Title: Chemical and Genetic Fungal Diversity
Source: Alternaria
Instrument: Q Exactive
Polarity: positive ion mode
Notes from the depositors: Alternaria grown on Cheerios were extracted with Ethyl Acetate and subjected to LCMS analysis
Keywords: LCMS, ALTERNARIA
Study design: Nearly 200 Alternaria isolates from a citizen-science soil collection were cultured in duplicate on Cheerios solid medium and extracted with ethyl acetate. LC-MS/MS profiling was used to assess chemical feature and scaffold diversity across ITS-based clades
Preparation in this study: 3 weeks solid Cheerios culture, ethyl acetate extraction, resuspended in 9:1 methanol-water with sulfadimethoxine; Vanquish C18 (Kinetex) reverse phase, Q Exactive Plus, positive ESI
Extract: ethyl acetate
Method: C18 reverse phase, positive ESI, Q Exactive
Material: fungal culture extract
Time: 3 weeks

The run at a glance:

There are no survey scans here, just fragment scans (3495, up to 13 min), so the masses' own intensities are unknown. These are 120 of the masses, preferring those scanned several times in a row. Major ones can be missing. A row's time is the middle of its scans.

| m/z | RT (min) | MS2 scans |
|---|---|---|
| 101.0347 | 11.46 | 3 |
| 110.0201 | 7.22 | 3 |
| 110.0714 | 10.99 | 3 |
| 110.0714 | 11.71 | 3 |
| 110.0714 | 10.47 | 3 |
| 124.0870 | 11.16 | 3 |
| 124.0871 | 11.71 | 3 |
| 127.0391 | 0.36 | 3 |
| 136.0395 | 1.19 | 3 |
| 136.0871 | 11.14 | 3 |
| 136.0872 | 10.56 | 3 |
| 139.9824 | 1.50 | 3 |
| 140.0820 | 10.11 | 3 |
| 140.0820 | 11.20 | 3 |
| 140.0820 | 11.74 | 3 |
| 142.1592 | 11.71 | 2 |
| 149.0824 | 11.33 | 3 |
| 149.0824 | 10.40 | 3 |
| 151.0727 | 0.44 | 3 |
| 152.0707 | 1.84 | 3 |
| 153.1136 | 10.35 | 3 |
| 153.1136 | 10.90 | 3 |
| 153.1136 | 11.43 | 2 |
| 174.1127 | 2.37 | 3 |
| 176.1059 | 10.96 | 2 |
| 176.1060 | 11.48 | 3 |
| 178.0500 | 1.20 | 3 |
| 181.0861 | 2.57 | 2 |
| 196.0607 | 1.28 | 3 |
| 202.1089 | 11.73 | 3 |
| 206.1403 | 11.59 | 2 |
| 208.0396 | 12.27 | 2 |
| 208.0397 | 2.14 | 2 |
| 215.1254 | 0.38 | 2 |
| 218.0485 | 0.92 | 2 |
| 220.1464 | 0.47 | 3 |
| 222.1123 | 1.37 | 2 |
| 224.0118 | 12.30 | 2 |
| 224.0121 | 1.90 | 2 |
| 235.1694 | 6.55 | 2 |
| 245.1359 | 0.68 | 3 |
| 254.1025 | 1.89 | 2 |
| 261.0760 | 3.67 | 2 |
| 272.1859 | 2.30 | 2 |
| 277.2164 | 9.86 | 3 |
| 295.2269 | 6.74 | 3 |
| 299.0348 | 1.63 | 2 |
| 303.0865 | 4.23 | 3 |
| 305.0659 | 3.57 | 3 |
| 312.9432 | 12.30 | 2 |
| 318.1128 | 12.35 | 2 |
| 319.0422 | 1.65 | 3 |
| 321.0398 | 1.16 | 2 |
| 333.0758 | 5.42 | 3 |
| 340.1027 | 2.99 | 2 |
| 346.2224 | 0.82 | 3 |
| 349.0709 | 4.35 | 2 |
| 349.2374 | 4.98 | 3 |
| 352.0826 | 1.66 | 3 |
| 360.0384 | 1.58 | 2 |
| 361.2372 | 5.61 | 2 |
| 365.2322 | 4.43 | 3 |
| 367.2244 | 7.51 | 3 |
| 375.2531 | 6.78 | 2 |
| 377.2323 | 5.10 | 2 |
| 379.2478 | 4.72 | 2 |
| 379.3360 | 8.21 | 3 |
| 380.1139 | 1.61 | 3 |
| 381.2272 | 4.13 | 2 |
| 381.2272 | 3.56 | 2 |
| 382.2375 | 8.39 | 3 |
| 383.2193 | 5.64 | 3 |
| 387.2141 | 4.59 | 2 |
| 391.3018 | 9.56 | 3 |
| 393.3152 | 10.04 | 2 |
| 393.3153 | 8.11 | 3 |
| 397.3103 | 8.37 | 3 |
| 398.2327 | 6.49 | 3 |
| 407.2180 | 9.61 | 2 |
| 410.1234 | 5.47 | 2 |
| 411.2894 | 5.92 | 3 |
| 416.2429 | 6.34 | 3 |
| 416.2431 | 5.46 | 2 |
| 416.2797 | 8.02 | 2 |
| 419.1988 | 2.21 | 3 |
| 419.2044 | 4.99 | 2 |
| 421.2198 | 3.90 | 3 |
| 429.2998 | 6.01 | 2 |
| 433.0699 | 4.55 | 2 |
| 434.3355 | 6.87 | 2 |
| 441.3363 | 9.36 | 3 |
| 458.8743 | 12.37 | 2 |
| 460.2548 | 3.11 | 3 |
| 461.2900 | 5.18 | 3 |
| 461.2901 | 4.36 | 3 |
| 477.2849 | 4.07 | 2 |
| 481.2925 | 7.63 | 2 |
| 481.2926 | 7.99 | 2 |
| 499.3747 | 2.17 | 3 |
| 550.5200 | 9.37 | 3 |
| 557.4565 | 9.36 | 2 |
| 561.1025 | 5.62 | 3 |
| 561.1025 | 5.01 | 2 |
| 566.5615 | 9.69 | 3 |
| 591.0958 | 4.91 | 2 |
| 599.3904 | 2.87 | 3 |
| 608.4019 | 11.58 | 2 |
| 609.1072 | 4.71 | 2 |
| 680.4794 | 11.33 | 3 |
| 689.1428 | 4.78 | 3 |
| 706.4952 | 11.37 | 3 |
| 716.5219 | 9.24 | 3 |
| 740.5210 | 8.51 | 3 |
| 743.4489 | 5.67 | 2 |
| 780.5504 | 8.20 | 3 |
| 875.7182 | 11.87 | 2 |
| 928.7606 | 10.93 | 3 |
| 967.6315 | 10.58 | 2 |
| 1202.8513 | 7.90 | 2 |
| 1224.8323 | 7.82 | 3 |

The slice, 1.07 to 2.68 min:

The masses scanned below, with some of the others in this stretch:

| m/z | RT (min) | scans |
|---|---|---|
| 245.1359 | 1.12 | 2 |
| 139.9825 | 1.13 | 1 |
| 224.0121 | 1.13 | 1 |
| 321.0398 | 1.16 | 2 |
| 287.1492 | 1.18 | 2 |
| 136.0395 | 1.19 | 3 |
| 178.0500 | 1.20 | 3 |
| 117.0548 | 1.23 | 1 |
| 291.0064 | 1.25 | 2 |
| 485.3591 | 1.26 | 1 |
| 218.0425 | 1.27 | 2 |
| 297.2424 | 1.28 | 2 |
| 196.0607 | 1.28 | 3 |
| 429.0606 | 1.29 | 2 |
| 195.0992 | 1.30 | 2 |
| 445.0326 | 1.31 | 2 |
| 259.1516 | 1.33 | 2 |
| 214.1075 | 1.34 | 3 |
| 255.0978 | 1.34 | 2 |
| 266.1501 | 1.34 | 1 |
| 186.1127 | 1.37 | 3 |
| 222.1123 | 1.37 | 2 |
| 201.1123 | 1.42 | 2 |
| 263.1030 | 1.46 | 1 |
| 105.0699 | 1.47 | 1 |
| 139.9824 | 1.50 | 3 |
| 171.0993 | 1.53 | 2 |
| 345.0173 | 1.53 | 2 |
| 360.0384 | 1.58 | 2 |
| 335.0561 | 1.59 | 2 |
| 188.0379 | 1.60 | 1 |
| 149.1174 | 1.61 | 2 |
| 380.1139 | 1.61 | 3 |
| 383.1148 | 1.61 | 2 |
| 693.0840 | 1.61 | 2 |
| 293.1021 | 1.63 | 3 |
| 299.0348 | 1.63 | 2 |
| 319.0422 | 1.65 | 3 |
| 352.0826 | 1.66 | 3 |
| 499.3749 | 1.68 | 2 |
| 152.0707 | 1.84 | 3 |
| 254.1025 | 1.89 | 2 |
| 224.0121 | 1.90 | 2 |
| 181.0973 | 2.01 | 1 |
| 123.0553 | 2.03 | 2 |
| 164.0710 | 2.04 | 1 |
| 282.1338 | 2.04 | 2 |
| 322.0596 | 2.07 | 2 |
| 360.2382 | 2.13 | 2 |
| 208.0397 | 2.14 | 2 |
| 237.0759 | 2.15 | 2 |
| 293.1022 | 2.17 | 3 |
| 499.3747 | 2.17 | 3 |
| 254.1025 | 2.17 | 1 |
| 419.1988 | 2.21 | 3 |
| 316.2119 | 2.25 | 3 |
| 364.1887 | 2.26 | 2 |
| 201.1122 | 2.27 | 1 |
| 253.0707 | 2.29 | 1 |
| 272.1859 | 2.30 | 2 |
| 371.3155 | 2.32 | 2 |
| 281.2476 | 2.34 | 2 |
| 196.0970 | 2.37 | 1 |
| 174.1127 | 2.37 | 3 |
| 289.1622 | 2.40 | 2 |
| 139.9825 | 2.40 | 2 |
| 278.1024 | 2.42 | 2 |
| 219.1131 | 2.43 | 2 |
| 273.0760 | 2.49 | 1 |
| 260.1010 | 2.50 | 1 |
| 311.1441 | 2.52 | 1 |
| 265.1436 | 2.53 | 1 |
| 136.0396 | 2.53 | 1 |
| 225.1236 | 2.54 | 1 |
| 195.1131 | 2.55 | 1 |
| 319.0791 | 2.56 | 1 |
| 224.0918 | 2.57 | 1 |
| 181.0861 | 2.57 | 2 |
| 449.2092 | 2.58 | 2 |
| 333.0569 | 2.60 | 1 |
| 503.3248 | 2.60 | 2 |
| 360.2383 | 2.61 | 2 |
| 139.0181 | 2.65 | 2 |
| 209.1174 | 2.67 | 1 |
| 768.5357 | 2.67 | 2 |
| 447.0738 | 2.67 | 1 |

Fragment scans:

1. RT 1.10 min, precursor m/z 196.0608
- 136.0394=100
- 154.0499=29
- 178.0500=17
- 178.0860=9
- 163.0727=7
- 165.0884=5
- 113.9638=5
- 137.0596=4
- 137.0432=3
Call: Ion C9H10NO4+, likely [M+H]+ of C9H9NO4; structure open. Likely class: Benzene and substituted derivatives.
Peaks:
136.0394 = C7H6NO2+
154.0499 = C7H8NO3+
178.0500 = C9H8NO3+
Structure candidates for C9H9NO4 [M+H]+, most likely first:
4-acetamidosalicylic acid, CC(=O)Nc1ccc(C(=O)O)c(O)c1: 9%
N-Acetyl Mesalazine, CC(=O)Nc1ccc(O)c(C(=O)O)c1: 7%
3-Acetamido-4-hydroxybenzoic acid, CC(=O)Nc1cc(C(=O)O)ccc1O: 3%
none of these: 81%

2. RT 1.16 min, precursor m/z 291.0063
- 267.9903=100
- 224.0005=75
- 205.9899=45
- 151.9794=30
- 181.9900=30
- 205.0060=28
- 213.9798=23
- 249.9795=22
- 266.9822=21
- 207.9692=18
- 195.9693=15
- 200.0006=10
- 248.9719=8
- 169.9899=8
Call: Likely iron adduct ion: FeC11H11N2O4+.

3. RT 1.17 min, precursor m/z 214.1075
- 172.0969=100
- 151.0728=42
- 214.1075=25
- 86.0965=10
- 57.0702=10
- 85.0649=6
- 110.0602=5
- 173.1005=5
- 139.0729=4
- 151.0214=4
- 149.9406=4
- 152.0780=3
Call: Ion formula C10H16NO4+; adduct and structure open.
Peaks:
57.0702 = C4H9+
85.0649 = C5H9O+
86.0965 = C5H12N+
110.0602 = C6H8NO+
172.0969 = C8H14NO3+
214.1075 = precursor

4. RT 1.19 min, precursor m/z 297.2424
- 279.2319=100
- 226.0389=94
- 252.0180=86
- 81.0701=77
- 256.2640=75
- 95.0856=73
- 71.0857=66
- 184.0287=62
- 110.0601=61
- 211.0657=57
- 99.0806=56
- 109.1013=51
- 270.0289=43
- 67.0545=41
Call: Ion formula C18H33O3+; adduct and structure open.
Peaks:
67.0545 = C5H7+
71.0857 = C5H11+
81.0701 = C6H9+
95.0856 = C7H11+
99.0806 = C6H11O+
109.1013 = C8H13+
279.2319 = C18H31O2+

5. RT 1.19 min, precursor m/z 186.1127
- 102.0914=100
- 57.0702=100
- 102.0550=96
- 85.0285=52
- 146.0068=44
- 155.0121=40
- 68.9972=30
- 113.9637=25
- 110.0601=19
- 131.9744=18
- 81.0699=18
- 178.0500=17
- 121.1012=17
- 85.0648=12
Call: Ion formula C9H16NO3+; adduct and structure open.
Peaks:
57.0702 = C4H9+
68.9972 = C3HO2+
81.0699 = C6H9+
85.0285 = C4H5O2+
85.0648 = C5H9O+
102.0550 = C4H8NO2+
102.0914 = C5H12NO+
110.0601 = C6H8NO+

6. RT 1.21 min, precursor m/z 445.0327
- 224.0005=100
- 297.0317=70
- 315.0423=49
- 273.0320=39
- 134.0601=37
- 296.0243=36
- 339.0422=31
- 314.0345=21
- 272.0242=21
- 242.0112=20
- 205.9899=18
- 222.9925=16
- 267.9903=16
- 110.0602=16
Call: Small ions: 110.0602 C6H8NO+. Formula: undetermined. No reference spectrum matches.

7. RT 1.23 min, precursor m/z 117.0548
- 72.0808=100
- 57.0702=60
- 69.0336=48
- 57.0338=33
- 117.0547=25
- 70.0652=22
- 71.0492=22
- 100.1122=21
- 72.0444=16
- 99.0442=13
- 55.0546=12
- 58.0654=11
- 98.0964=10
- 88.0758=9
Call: Mass differences fit H2O to 99.0442, CH2O2 to 71.0492, C2H4O2 to 57.0338. Small ions: 99.0442 C5H7O2+, 72.0444 C3H6NO+, 71.0492 C4H7O+, 69.0336 C4H5O+, 57.0702 C4H9+, 57.0338 C3H5O+, 55.0546 C4H7+. Formula: undetermined. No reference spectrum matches.

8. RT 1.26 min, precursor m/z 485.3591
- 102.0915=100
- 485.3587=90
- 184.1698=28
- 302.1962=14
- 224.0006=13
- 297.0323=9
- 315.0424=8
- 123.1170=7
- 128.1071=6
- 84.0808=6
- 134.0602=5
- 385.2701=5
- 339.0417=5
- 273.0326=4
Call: Tentatively CC1(C)CC(OC(=O)CCC(=O)OC2CC(C)(C)N(CCO)C(C)(C)C2)CC(C)(C)N1CCO (C26H48N2O6, [M+H]+).
Peaks:
84.0808 = C5H10N+
102.0915 = C5H12NO+
123.1170 = C9H15+
128.1071 = C7H14NO+
134.0602 = C8H8NO+
184.1698 = C11H22NO+
302.1962 = C15H28NO5+
385.2701 = C20H37N2O5+
485.3587 = precursor
Structure candidates for C26H48N2O6 [M+H]+, most likely first:
CC1(C)CC(OC(=O)CCC(=O)OC2CC(C)(C)N(CCO)C(C)(C)C2)CC(C)(C)N1CCO: 69%
CCON1C(C)(C)CC(OC(=O)CCC(=O)OC2CC(C)(C)N(OCC)C(C)(C)C2)CC1(C)C: 4%
none of these: 27%

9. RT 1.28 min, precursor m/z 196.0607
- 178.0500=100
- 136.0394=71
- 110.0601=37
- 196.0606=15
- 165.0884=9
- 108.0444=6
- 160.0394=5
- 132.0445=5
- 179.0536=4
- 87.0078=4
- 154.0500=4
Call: Ion formula C9H10NO4+; adduct and structure open.
Peaks:
87.0078 = C3H3O3+
108.0444 = C6H6NO+
110.0601 = C6H8NO+
132.0445 = C8H6NO+
136.0394 = C7H6NO2+
160.0394 = C9H6NO2+
178.0500 = C9H8NO3+
196.0606 = precursor

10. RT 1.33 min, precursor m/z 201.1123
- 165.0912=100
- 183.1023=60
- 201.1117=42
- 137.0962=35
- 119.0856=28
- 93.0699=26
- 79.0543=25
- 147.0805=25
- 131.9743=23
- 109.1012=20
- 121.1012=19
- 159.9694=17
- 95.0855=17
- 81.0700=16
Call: Ion formula C10H17O4+; adduct and structure open.
Peaks:
79.0543 = C6H7+
81.0700 = C6H9+
93.0699 = C7H9+
95.0855 = C7H11+
109.1012 = C8H13+
119.0856 = C9H11+
137.0962 = C9H13O+
147.0805 = C10H11O+
165.0912 = C10H13O2+
183.1023 = C10H15O3+
201.1117 = precursor

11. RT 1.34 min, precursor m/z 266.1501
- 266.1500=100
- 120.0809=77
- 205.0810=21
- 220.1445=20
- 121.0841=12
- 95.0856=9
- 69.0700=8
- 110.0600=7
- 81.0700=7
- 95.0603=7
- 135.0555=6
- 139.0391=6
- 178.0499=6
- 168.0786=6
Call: Best formula C13H19N3O3 as [M+H]+; not identified further.
Peaks:
69.0700 = C5H9+
81.0700 = C6H9+
95.0603 = C5H7N2+
95.0856 = C7H11+
110.0600 = C6H8NO+
120.0809 = C8H10N+
135.0555 = C7H7N2O+
139.0391 = C7H7O3+
178.0499 = C9H8NO3+
220.1445 = C12H18N3O+
266.1500 = precursor

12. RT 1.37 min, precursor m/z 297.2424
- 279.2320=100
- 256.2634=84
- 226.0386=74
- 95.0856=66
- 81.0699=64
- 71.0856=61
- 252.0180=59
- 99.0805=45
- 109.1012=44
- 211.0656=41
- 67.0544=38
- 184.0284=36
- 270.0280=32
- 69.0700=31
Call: Ion formula C18H33O3+; adduct and structure open.
Peaks:
67.0544 = C5H7+
69.0700 = C5H9+
71.0856 = C5H11+
81.0699 = C6H9+
95.0856 = C7H11+
99.0805 = C6H11O+
109.1012 = C8H13+
279.2320 = C18H31O2+

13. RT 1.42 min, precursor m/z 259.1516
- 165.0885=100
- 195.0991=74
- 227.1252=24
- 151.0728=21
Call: Ion C9H19N6O3+, likely [M+H]+ of C9H18N6O3; structure open. Likely class: Triazines.
Peaks:
165.0885 = C6H9N6+
195.0991 = C7H11N6O+
227.1252 = C8H15N6O2+
Structure candidates for C9H18N6O3 [M+H]+, most likely first:
COCNc1nc(NCOC)nc(NCOC)n1: 45%
COCNc1nc(N)nc(N(COC)COC)n1: 24%
none of these: 31%

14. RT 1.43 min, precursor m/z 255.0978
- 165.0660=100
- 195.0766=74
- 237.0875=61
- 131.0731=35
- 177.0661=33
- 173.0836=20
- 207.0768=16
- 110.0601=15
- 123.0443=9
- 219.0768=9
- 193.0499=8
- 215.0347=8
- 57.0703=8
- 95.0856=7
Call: Ion formula C11H15N2O5+; adduct and structure open. Likely class: Benzene and substituted derivatives.
Peaks:
57.0703 = C4H9+
95.0856 = C7H11+
110.0601 = C6H8NO+
123.0443 = C7H7O2+
131.0731 = C9H9N+•
165.0660 = C8H9N2O2+
177.0661 = C9H9N2O2+
193.0499 = C10H9O4+
195.0766 = C9H11N2O3+
207.0768 = C10H11N2O3+
219.0768 = C11H11N2O3+
237.0875 = C11H13N2O4+

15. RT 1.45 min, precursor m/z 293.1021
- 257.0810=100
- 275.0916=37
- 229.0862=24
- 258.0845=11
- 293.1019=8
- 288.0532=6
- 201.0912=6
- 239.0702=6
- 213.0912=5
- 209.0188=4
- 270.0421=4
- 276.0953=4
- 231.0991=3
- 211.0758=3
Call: Formula C15H16O6, ion [M+H]+. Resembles Altenuene (O1C(=O)c2c(O)cc(OC)cc2C2=CC(O)C(O)CC12C) but not peak for peak; possibly an isomer. Belongs to Organoheterocyclic compounds / Benzopyrans.
Peaks:
213.0912 = C14H13O2+
229.0862 = C14H13O3+
239.0702 = C15H11O3+
257.0810 = C15H13O4+
275.0916 = C15H15O5+
293.1019 = precursor

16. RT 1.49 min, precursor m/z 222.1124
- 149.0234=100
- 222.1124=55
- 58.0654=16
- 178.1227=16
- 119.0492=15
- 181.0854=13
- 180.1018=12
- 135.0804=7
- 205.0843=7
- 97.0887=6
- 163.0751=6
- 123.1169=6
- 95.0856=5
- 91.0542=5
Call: Ion formula C12H16NO3+; adduct and structure open.
Peaks:
91.0542 = C7H7+
95.0856 = C7H11+
119.0492 = C8H7O+
123.1169 = C9H15+
135.0804 = C9H11O+
149.0234 = C8H5O3+
163.0751 = C10H11O2+
178.1227 = C11H16NO+
180.1018 = C10H14NO2+
181.0854 = C10H13O3+
222.1124 = precursor

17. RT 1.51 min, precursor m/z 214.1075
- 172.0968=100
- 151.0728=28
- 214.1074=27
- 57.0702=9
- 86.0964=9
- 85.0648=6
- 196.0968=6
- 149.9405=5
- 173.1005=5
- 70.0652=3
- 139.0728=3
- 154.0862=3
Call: Ion formula C10H16NO4+; adduct and structure open.
Peaks:
57.0702 = C4H9+
85.0648 = C5H9O+
86.0964 = C5H12N+
172.0968 = C8H14NO3+
196.0968 = C10H14NO3+
214.1074 = precursor

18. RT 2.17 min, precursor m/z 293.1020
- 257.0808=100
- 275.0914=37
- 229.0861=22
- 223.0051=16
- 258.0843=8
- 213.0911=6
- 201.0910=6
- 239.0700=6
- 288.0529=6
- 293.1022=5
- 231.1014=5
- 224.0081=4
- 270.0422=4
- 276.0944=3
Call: Formula C15H16O6, ion [M+H]+. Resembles Altenuene (COc1cc(O)c2c(c1)C1=CC(O)C(O)CC1(C)OC2=O) but not peak for peak; possibly an isomer. Belongs to Organoheterocyclic compounds / Benzopyrans.
Peaks:
213.0911 = C14H13O2+
229.0861 = C14H13O3+
231.1014 = C14H15O3+
239.0700 = C15H11O3+
257.0808 = C15H13O4+
275.0914 = C15H15O5+
293.1022 = precursor

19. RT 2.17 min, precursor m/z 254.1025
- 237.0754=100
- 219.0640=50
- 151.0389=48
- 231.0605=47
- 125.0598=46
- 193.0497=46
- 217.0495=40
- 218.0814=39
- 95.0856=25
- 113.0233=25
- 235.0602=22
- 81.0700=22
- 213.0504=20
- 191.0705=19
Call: Ion formula C12H16NO5+; adduct and structure open.
Peaks:
81.0700 = C6H9+
95.0856 = C7H11+
113.0233 = C5H5O3+
125.0598 = C7H9O2+
151.0389 = C8H7O3+
191.0705 = C11H11O3+
193.0497 = C10H9O4+
218.0814 = C12H12NO3+
237.0754 = C12H13O5+

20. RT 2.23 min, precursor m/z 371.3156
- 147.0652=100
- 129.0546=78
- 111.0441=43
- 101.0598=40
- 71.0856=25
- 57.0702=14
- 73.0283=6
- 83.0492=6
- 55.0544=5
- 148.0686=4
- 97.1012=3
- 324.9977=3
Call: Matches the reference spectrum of Di(2-ethylhexyl) adipate. Formula C22H42O4, ion [M+H]+, structure CCCCC(CC)COC(=O)CCCCC(=O)OCC(CC)CCCC.
Peaks:
55.0544 = C4H7+
57.0702 = C4H9+
71.0856 = C5H11+
101.0598 = C5H9O2+
111.0441 = C6H7O2+
129.0546 = C6H9O3+
147.0652 = C6H11O4+

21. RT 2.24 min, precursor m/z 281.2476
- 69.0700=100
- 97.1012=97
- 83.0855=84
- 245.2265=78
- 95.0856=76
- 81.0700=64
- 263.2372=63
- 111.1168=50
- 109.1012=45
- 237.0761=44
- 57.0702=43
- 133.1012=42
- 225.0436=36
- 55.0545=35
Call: Ion formula C18H33O2+; adduct and structure open. Likely class: Fatty Acyls.
Peaks:
55.0545 = C4H7+
57.0702 = C4H9+
69.0700 = C5H9+
81.0700 = C6H9+
83.0855 = C6H11+
95.0856 = C7H11+
97.1012 = C7H13+
109.1012 = C8H13+
111.1168 = C8H15+
133.1012 = C10H13+
245.2265 = C18H29+
263.2372 = C18H31O+

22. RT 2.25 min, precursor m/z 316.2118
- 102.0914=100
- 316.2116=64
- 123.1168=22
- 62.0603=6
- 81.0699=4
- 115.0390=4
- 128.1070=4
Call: Ion C16H30NO5+, likely [M+H]+ of C16H29NO5; structure open. Likely class: Fatty Acyls.
Peaks:
62.0603 = C2H8NO+
81.0699 = C6H9+
102.0914 = C5H12NO+
123.1168 = C9H15+
316.2116 = precursor
Structure candidates for C16H29NO5 [M+H]+, most likely first:
COC(=O)CCC(=O)OCCN1C(C)(C)CC(O)CC1(C)C: 11%
CC1(C)CC(OC(=O)CCCC(=O)O)CC(C)(C)N1CCO (in silico): 3%
COC(=O)CCC(=O)OC1CC(C)(C)N(CCO)C(C)(C)C1 (in silico): 3%
none of these: 83%

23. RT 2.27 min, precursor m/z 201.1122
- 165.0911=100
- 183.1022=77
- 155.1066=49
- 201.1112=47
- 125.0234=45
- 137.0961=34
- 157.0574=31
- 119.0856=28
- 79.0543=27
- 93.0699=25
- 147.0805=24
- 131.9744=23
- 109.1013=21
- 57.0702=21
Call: Ion formula C10H17O4+; adduct and structure open.
Peaks:
57.0702 = C4H9+
79.0543 = C6H7+
93.0699 = C7H9+
109.1013 = C8H13+
119.0856 = C9H11+
137.0961 = C9H13O+
147.0805 = C10H11O+
155.1066 = C9H15O2+
165.0911 = C10H13O2+
183.1022 = C10H15O3+
201.1112 = precursor

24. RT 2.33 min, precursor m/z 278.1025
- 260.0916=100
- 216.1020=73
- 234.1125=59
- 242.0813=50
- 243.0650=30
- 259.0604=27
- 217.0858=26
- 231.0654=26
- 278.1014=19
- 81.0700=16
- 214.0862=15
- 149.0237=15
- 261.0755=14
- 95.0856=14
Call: Ion formula C14H16NO5+; adduct and structure open.
Peaks:
81.0700 = C6H9+
95.0856 = C7H11+
149.0237 = C8H5O3+
214.0862 = C13H12NO2+
216.1020 = C13H14NO2+
217.0858 = C13H13O3+
231.0654 = C13H11O4+
234.1125 = C13H16NO3+
242.0813 = C14H12NO3+
243.0650 = C14H11O4+
260.0916 = C14H14NO4+
261.0755 = C14H13O5+
278.1014 = precursor

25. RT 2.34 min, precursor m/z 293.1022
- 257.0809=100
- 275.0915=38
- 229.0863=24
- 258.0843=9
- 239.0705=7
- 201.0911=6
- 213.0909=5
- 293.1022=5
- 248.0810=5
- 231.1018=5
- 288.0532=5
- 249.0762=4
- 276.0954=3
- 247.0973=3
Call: Level 3: C15H16O6 | [M+H]+ | Altenuene or isomer | COc1cc(O)c2c(c1)C1=CC(O)C(O)CC1(C)OC2=O.
Peaks:
213.0909 = C14H13O2+
229.0863 = C14H13O3+
231.1018 = C14H15O3+
239.0705 = C15H11O3+
247.0973 = C14H15O4+
257.0809 = C15H13O4+
275.0915 = C15H15O5+
293.1022 = precursor

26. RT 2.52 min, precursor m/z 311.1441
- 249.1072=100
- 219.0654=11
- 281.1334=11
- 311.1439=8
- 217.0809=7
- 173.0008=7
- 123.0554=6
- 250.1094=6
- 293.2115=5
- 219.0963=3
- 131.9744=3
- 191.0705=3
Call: Ion C10H20N6NaO4+, likely [M+Na]+ of C10H20N6O4; structure open. This ion alone may not settle the call.
Peaks:
123.0554 = C6H7N2O+
249.1072 = C8H14N6NaO2+
281.1334 = C9H18N6NaO3+
311.1439 = precursor

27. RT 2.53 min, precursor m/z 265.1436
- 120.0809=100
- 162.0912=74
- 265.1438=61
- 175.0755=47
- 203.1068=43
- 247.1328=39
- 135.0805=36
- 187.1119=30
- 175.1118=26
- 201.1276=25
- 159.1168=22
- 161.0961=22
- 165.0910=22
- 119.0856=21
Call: Mass differences fit H2O to 247.1328, CH2O2 + H2O to 201.1276, C6H10O4 to 119.0856. Small ions: 159.1168 C12H15+, 135.0805 C9H11O+, 120.0809 C8H10N+, 119.0856 C9H11+. Formula: undetermined. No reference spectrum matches.

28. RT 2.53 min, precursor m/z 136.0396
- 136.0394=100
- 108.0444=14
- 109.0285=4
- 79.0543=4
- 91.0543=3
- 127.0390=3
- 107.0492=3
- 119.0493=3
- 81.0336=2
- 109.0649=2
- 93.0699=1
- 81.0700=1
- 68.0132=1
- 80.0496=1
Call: Ion formula C7H6NO2+; adduct and structure open.

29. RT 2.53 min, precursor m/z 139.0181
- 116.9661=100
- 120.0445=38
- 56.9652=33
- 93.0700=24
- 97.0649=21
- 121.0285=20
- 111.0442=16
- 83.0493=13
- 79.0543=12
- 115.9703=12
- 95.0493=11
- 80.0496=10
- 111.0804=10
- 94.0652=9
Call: Formula: undetermined. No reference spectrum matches.

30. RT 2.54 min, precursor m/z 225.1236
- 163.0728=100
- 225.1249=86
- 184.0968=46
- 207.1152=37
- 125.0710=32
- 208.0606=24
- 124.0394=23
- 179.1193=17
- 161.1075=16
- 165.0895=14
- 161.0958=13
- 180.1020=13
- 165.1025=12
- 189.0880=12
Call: Tentative composition C11H17N2O3+.

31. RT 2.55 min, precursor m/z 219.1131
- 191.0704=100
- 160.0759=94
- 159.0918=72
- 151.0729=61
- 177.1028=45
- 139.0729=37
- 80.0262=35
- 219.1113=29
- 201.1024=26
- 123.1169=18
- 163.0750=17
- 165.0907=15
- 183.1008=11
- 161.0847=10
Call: Ion C12H15N2O2+, likely [M+H]+ of C12H14N2O2; structure open.
Peaks:
80.0262 = C5H4O+•
123.1169 = C9H15+
159.0918 = C10H11N2+
160.0759 = C10H10NO+
163.0750 = C10H11O2+
165.0907 = C10H13O2+
177.1028 = C10H13N2O+
201.1024 = C12H13N2O+
219.1113 = precursor

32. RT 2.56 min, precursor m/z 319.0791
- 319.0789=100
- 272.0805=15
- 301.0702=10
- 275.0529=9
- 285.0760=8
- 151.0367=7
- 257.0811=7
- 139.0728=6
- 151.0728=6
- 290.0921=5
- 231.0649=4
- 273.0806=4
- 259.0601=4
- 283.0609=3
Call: Tentative composition C14H16NaO7+. A better scan would help confirm this.

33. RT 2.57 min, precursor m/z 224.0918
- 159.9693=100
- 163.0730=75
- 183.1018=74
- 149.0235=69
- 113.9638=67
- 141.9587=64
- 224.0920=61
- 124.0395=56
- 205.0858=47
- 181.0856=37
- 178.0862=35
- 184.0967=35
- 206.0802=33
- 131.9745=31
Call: Tentative composition C11H14NO4+.

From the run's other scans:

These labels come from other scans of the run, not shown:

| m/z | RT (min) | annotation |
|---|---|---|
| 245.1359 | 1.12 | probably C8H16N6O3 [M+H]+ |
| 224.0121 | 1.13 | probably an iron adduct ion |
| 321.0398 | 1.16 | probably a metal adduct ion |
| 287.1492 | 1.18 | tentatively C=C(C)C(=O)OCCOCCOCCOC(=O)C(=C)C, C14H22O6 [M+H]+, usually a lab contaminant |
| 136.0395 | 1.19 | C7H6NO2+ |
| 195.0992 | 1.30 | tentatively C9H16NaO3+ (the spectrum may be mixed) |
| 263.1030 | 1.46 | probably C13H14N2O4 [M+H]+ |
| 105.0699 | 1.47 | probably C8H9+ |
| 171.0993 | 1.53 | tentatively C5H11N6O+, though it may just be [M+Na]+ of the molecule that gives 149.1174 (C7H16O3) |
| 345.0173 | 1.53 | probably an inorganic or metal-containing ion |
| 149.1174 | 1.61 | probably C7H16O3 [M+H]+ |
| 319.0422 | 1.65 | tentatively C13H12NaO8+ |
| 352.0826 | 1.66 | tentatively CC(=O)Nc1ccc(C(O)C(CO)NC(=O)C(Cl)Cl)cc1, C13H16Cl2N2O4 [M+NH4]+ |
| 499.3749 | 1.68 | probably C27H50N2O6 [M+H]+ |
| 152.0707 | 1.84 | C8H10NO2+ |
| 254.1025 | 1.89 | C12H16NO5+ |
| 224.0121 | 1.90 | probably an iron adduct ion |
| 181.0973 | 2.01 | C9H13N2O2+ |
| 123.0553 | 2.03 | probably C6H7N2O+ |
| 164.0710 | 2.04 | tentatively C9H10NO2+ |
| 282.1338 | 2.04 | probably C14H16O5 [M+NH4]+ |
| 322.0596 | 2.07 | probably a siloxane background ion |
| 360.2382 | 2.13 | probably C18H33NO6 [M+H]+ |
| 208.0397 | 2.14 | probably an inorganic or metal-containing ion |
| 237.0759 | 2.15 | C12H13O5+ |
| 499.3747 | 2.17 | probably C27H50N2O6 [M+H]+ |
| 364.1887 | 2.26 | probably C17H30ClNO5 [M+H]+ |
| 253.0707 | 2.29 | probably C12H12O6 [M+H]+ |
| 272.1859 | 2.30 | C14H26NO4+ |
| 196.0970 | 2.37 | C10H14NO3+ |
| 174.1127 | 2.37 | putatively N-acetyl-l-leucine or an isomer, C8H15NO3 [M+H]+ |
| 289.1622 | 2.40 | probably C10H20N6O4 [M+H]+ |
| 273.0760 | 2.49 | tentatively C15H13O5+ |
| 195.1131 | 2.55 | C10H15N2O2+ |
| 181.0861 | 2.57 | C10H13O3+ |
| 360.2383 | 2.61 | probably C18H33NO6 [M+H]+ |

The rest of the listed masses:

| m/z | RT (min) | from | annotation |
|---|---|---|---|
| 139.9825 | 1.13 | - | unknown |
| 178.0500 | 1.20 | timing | probably [M+H-H2O]+ of the molecule that gives 196.0607 (C9H9NO4) |
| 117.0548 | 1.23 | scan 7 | unknown |
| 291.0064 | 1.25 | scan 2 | probably an iron adduct ion |
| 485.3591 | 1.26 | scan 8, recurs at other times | tentatively CC1(C)CC(OC(=O)CCC(=O)OC2CC(C)(C)N(CCO)C(C)(C)C2)CC(C)(C)N1CCO, C26H48N2O6 [M+H]+, usually a lab contaminant (perhaps background, or a peak's tail) |
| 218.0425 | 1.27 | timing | probably [M+Na]+ of the molecule that gives 196.0607 (C9H9NO4) |
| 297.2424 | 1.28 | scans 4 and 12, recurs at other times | C18H33O3+ (perhaps background, or a peak's tail) |
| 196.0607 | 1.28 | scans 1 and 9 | probably C9H9NO4 [M+H]+ |
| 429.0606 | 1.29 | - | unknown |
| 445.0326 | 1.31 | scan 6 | unknown |
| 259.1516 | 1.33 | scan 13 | probably C9H18N6O3 [M+H]+ |
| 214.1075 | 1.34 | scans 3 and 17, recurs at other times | C10H16NO4+ (perhaps background, or a peak's tail) |
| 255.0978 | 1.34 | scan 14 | C11H15N2O5+ |
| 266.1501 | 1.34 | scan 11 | probably C13H19N3O3 [M+H]+ |
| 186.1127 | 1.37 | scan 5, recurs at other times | C9H16NO3+ (perhaps background, or a peak's tail) |
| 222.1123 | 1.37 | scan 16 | C12H16NO3+ |
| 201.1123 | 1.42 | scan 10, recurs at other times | C10H17O4+ (perhaps background, or a peak's tail) |
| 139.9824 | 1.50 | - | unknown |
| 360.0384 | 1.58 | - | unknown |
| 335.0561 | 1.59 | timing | probably [M+H]+ of the molecule that gives 352.0826 (tentatively CC(=O)Nc1ccc(C(O)C(CO)NC(=O)C(Cl)Cl)cc1) |
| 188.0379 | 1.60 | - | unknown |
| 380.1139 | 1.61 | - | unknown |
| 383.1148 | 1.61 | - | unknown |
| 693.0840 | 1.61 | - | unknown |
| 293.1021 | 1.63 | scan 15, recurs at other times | tentatively Altenuene or an isomer, C15H16O6 [M+H]+ (perhaps background, or a peak's tail) |
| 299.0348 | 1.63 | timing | probably [M+H-2H2O]+ of the molecule that gives 352.0826 (tentatively CC(=O)Nc1ccc(C(O)C(CO)NC(=O)C(Cl)Cl)cc1) |
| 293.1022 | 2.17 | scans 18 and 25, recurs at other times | tentatively Altenuene or an isomer, C15H16O6 [M+H]+ (perhaps background, or a peak's tail) |
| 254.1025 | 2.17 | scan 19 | C12H16NO5+ |
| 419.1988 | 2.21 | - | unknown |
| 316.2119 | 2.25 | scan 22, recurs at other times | probably C16H29NO5 [M+H]+ (perhaps background, or a peak's tail) |
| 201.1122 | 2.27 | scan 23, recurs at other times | C10H17O4+ (perhaps background, or a peak's tail) |
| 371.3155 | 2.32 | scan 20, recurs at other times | putatively Di(2-ethylhexyl) adipate, C22H42O4 [M+H]+, usually a lab contaminant (perhaps background, or a peak's tail) |
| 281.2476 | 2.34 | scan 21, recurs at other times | C18H33O2+ (perhaps background, or a peak's tail) |
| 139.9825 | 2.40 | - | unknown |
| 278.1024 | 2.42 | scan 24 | C14H16NO5+ |
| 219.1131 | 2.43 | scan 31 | probably C12H14N2O2 [M+H]+ |
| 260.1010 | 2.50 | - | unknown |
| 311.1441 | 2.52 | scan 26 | probably C10H20N6O4 [M+Na]+ |
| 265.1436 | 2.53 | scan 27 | unknown |
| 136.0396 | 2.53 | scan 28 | probably C7H6NO2+ |
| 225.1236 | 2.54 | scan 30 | tentatively C11H17N2O3+ |
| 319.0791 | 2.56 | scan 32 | tentatively C14H16NaO7+ |
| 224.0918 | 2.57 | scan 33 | tentatively C11H14NO4+ |
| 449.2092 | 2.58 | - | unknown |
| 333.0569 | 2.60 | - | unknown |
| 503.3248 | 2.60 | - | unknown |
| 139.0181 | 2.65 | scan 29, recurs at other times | unknown (perhaps background, or a peak's tail) |
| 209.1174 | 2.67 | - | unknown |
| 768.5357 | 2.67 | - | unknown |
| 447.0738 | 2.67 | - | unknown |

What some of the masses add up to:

- At 1.28 min, 3 masses probably come from one molecule, C9H9NO4: 196.0607 [M+H]+, 218.0425 [M+Na]+ and 178.0500 [M+H-H2O]+.
- At 1.66 min, 3 masses probably come from one molecule, tentatively CC(=O)Nc1ccc(C(O)C(CO)NC(=O)C(Cl)Cl)cc1 (C13H16Cl2N2O4): 352.0826 [M+NH4]+, 335.0561 [M+H]+ and 299.0348 [M+H-2H2O]+.